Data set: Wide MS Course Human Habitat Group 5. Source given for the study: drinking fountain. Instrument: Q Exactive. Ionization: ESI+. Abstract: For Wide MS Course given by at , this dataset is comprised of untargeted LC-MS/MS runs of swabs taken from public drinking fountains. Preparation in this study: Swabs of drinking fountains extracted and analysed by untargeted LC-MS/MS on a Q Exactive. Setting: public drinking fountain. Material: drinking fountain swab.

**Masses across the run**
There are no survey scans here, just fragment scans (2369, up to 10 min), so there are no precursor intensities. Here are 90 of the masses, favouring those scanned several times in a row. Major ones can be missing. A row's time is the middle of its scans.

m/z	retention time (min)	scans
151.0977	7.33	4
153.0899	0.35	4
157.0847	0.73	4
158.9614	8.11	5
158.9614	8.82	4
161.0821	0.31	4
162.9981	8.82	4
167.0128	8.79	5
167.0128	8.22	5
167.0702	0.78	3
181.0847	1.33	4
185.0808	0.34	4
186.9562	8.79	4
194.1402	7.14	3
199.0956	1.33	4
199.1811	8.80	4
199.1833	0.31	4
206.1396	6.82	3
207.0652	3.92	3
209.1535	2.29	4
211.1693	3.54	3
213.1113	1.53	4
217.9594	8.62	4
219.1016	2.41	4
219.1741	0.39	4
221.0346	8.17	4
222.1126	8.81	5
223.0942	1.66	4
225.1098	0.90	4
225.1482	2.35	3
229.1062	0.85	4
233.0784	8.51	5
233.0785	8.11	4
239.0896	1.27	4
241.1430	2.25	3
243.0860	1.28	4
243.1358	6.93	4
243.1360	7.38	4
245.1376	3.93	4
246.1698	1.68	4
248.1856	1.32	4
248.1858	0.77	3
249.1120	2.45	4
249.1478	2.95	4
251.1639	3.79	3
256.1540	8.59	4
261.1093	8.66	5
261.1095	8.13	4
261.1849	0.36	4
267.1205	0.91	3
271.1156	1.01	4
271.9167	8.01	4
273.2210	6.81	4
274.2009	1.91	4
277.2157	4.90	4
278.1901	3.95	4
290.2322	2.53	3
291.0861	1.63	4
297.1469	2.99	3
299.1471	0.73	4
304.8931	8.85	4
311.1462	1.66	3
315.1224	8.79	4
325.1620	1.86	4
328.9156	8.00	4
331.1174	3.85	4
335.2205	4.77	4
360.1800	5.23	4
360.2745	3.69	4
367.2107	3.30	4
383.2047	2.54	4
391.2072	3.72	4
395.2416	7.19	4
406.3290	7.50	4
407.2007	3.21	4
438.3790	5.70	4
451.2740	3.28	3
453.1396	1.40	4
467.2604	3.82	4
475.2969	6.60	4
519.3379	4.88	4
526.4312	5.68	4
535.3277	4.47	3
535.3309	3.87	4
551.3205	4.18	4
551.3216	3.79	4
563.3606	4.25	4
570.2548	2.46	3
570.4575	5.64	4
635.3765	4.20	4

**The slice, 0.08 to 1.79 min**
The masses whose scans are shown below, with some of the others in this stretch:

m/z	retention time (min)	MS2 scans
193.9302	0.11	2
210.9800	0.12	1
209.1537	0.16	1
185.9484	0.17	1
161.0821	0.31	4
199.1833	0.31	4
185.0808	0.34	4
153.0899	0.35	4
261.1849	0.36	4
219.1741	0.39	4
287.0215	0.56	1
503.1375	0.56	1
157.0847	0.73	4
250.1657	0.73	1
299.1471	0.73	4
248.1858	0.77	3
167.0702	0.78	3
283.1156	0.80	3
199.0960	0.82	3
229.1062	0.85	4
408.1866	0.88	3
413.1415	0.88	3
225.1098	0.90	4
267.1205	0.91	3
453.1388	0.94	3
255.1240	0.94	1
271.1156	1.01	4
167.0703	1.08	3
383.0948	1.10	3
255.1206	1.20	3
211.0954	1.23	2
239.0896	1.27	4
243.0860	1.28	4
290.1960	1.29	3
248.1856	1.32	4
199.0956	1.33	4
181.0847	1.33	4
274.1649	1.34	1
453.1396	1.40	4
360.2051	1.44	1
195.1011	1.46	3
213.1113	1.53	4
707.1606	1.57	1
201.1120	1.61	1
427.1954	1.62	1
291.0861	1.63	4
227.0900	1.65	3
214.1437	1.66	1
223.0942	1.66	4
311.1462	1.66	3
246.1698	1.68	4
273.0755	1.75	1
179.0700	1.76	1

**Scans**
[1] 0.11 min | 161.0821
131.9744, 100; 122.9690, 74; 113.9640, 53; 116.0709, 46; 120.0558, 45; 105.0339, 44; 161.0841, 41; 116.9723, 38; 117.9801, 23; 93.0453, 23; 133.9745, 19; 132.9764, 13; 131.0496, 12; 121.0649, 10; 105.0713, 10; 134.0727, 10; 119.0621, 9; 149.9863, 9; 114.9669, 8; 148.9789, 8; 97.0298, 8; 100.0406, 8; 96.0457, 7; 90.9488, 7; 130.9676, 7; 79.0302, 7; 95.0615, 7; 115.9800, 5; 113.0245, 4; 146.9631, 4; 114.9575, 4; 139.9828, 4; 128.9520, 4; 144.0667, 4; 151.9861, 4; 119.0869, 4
The ion is C8H9N4+. A better scan would help confirm this. Much of the strong signal is not assigned to this ion.

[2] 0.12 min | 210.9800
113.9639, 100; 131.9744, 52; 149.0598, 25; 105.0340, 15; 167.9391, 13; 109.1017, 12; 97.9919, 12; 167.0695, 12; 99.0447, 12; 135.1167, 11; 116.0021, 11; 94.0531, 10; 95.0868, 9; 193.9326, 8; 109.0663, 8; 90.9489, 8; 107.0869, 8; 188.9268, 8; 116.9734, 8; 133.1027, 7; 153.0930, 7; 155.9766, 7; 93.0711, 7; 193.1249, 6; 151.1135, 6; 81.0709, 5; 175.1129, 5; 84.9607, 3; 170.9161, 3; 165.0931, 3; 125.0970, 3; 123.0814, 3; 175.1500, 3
Not annotated.

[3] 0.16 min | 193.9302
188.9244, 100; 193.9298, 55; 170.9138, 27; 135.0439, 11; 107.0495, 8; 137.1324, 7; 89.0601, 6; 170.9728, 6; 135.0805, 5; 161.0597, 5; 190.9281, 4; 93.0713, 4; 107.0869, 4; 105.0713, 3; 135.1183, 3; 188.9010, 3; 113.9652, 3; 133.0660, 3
Not annotated.

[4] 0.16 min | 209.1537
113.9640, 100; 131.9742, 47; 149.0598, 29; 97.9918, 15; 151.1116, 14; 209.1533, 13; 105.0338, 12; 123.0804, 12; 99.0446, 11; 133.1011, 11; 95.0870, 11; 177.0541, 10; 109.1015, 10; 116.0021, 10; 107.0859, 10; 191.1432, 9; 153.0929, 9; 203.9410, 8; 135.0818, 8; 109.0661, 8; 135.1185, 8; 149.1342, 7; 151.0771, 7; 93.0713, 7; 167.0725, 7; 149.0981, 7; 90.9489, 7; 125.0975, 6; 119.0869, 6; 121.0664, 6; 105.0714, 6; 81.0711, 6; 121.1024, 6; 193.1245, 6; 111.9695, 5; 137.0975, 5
Ion C13H21O2+, likely [M+H]+ of C13H20O2; structure open. Much of the strong signal is not assigned to this ion.

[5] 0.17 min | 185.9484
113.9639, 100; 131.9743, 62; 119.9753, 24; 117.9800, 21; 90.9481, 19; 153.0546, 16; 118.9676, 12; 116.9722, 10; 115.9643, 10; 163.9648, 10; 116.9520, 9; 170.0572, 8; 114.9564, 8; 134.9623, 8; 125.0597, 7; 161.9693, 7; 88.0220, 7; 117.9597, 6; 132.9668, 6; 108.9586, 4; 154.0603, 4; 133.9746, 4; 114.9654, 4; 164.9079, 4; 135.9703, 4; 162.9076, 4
Likely inorganic or metal-containing ion. Confidence 0.80.

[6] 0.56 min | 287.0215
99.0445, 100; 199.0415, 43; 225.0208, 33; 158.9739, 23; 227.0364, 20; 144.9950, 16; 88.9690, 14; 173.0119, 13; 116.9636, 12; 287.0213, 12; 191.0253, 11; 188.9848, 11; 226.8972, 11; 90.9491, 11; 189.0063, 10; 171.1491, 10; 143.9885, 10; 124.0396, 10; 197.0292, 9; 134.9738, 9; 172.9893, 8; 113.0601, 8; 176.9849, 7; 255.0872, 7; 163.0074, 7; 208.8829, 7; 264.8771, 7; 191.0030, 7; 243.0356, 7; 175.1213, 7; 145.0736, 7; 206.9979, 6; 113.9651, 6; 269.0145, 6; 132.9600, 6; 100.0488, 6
Likely metal adduct ion. Confidence 0.57.

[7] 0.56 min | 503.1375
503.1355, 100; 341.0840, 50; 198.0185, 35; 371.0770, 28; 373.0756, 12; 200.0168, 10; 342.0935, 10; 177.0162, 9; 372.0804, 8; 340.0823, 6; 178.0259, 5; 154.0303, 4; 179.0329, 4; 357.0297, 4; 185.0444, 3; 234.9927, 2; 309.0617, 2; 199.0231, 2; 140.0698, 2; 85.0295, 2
Losses from the precursor: C6H10O5 to 341.0840. Ion C19H28NaO14+, likely [M+Na]+ of C19H28O14; structure open. Confidence 0.86. Class: Organooxygen compounds. A better scan would help confirm this.
Possible structures for C19H28O14 [M+Na]+ (probability):
- COc1cc(O)cc(OC2OC(CO)C(O)C(O)C2O)c1OC1OC(CO)C(O)C(O)C1O (in silico) 9%
- COc1c(OC2OC(CO)C(O)C(O)C2O)ccc(OC2OC(CO)C(O)C(O)C2O)c1O (in silico) 3%
- COc1cc(OC2OC(CO)C(O)C(O)C2O)cc(O)c1OC1OC(CO)C(O)C(O)C1O (in silico) 3%
- something else 85%

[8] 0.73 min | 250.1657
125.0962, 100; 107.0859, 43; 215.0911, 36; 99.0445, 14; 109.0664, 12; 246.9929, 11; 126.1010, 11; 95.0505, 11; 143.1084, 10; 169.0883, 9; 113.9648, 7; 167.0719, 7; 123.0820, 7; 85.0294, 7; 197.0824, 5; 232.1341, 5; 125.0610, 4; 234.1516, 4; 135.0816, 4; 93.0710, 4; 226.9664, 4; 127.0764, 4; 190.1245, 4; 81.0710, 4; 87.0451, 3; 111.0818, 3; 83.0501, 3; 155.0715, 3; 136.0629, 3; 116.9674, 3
Best ion formula, uncertain: C11H24NO5+. Confidence 0.72.

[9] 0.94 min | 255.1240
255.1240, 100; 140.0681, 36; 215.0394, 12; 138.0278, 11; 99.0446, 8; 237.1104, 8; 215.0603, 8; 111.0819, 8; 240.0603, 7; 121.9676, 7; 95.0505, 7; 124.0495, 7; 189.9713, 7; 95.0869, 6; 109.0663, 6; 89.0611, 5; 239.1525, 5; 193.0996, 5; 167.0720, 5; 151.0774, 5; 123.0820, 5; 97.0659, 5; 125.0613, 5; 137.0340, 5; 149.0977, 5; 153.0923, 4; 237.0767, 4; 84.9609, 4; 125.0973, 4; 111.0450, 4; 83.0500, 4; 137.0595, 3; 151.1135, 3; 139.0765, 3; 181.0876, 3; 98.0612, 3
Losses from the precursor: C6H10O4 to 109.0663. Low-mass fragments fit 99.0446 C5H7O2+.

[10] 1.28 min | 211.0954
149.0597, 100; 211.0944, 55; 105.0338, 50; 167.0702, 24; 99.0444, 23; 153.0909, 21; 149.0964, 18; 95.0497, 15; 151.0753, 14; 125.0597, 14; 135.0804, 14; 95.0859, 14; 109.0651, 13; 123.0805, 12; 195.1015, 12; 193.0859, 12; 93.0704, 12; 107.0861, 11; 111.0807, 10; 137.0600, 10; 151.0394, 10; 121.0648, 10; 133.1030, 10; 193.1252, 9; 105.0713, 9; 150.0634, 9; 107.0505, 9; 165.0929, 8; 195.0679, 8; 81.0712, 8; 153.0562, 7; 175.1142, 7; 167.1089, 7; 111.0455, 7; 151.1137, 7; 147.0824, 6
Losses from the precursor: H2O to 193.0859, C2H4O2 to 151.0753. Ranked ion formulas (unconfirmed): C11H15O4+ 0.89. Assuming C11H15O4+: fragment formulas: 167.0702 C9H11O3+, 149.0597 C9H9O2+, 105.0338 C7H5O+. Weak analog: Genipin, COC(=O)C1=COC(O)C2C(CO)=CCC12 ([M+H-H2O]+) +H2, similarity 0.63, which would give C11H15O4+.

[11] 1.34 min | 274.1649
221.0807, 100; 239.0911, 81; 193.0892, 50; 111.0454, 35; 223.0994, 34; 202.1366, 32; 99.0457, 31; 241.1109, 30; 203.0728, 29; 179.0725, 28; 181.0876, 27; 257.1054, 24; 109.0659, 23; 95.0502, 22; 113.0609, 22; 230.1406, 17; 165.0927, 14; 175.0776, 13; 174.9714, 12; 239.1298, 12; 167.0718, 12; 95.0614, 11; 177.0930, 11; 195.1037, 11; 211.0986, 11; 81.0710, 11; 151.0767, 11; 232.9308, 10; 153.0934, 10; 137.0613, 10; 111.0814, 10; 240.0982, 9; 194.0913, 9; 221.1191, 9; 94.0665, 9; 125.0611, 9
Unknown.

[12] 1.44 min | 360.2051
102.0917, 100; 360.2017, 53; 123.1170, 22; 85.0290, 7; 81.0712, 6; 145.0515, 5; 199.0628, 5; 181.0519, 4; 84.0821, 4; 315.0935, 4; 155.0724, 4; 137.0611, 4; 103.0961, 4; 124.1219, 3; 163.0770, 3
Low-mass fragments fit 123.1170 C9H15+, 102.0917 C5H12NO+, 85.0290 C4H5O2+.

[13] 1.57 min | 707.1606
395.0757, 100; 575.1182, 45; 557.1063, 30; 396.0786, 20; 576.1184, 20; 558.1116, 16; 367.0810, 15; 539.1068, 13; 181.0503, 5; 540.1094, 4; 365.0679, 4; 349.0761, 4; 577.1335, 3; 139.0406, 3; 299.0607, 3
Losses from the precursor: C5H8O4 to 575.1182. Assigned product ions: 575.1182 C30H23O12+, 557.1063 C30H21O11+, 395.0757 C21H15O8+, 367.0810 C20H15O7+, 181.0503 C9H9O4+. Best ion formula, uncertain: C35H31O16+. Confidence 0.51.

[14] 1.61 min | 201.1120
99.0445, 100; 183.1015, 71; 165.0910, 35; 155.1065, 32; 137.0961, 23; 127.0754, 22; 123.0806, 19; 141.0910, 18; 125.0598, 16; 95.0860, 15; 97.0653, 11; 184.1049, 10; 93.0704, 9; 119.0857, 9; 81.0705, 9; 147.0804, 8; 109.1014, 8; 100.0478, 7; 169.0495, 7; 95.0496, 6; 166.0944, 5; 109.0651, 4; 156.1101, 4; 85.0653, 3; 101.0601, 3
Peaks explained: 183.1015 C10H15O3+, 165.0910 C10H13O2+, 99.0445 C5H7O2+. The ion is C10H17O4+. Confidence 1.00.

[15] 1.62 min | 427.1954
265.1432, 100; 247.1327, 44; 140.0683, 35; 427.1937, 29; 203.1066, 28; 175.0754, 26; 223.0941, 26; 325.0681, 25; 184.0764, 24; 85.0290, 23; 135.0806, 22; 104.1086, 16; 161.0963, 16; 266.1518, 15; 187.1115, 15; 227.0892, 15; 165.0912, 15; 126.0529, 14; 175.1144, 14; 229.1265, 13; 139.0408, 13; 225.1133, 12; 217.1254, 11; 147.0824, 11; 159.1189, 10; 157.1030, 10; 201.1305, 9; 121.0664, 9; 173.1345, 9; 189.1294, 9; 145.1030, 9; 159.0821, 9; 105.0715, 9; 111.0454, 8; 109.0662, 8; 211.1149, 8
Assigned ions: 265.1432 C15H21O4+, 247.1327 C15H19O3+, 203.1066 C13H15O2+, 175.0754 C11H11O2+. The ion is C21H31O9+. Confidence 0.96.

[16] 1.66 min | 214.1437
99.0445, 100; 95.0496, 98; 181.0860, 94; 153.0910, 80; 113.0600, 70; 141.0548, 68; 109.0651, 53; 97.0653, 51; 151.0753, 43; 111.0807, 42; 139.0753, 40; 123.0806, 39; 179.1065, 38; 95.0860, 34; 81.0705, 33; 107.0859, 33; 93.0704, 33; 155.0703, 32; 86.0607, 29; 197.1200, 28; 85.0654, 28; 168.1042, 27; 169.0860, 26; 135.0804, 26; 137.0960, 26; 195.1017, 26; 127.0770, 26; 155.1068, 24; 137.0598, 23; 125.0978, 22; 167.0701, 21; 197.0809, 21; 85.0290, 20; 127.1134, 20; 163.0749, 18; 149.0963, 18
Assigned product ions: 99.0445 C5H7O2+, 95.0496 C6H7O+. The ion is C11H20NO3+. Confidence 0.99.

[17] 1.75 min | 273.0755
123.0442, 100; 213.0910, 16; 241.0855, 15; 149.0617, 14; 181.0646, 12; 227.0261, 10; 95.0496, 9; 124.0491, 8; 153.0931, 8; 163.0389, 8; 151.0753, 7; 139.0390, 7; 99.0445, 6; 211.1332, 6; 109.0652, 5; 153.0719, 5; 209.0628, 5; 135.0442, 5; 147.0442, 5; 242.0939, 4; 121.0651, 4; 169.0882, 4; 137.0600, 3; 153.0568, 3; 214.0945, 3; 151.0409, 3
Assigned product ions: 181.0646 C13H9O+, 123.0442 C7H7O2+. The ion is C15H13O5+. Confidence 0.97.

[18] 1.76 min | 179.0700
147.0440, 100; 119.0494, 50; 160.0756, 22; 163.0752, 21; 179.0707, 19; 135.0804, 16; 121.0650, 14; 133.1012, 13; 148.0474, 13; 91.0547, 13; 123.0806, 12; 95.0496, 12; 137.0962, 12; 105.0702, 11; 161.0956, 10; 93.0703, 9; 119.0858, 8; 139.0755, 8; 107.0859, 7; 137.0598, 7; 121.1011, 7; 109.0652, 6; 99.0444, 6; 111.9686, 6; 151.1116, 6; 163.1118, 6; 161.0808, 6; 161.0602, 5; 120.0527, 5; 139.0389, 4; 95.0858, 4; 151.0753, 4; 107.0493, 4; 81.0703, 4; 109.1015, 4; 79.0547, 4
Assigned product ions: 147.0440 C9H7O2+, 121.0650 C8H9O+, 119.0494 C8H7O+, 105.0702 C8H9+, 95.0496 C6H7O+, 91.0547 C7H7+. The ion is C10H11O3+. Confidence 1.00.

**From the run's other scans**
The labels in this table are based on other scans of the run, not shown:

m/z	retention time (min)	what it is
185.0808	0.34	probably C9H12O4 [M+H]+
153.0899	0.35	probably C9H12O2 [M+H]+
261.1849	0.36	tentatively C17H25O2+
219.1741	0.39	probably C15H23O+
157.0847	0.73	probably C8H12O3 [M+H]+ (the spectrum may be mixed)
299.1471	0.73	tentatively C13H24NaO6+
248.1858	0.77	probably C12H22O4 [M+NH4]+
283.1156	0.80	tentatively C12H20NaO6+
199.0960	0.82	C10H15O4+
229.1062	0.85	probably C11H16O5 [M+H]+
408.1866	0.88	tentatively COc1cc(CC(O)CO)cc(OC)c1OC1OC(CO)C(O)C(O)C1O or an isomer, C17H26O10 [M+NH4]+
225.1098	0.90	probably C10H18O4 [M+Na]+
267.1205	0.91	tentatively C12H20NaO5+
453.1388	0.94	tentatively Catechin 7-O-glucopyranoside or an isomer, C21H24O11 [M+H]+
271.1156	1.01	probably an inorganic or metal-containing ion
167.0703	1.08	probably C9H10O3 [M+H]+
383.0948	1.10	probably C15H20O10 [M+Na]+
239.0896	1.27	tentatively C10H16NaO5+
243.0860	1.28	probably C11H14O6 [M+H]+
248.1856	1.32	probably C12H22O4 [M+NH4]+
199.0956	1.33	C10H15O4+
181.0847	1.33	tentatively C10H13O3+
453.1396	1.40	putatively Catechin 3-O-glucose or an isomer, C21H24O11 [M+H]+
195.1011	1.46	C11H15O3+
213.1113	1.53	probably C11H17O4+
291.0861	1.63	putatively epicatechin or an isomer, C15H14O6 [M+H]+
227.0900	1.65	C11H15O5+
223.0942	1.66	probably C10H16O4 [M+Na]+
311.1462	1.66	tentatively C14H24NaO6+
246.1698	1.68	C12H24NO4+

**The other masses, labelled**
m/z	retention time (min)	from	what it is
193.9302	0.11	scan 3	unassigned
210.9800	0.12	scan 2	unassigned
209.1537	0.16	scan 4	probably C13H20O2 [M+H]+ (the spectrum may be mixed)
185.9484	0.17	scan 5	probably an inorganic or metal-containing ion
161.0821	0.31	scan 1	probably C8H9N4+ (the spectrum may be mixed)
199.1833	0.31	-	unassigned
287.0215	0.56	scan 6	probably a metal adduct ion
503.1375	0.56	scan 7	probably C19H28O14 [M+Na]+
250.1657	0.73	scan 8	tentatively C11H24NO5+
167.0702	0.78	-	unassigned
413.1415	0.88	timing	probably [M+Na]+ of the molecule that gives 408.1866 (tentatively COc1cc(CC(O)CO)cc(OC)c1OC1OC(CO)C(O)C(O)C1O or an isomer)
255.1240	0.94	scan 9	unassigned
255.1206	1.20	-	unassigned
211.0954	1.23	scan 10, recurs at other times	unassigned (perhaps background, or a peak's tail)
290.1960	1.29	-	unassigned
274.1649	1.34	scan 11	unassigned
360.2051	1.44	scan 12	unassigned
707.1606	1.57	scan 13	tentatively C35H31O16+
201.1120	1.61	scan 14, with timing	probably [M+H]+ of the molecule that gives 223.0942 (C10H16O4)
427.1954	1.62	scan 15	C21H31O9+
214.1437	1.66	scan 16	C11H20NO3+
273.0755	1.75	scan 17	C15H13O5+
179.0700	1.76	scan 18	C10H11O3+

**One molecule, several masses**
- At 0.88 min, 2 masses probably come from one molecule, tentatively COc1cc(CC(O)CO)cc(OC)c1OC1OC(CO)C(O)C(O)C1O or an isomer (C17H26O10): 408.1866 [M+NH4]+ and 413.1415 [M+Na]+.
- At 1.66 min, 2 masses probably come from one molecule, C10H16O4: 223.0942 [M+Na]+ and 201.1120 [M+H]+.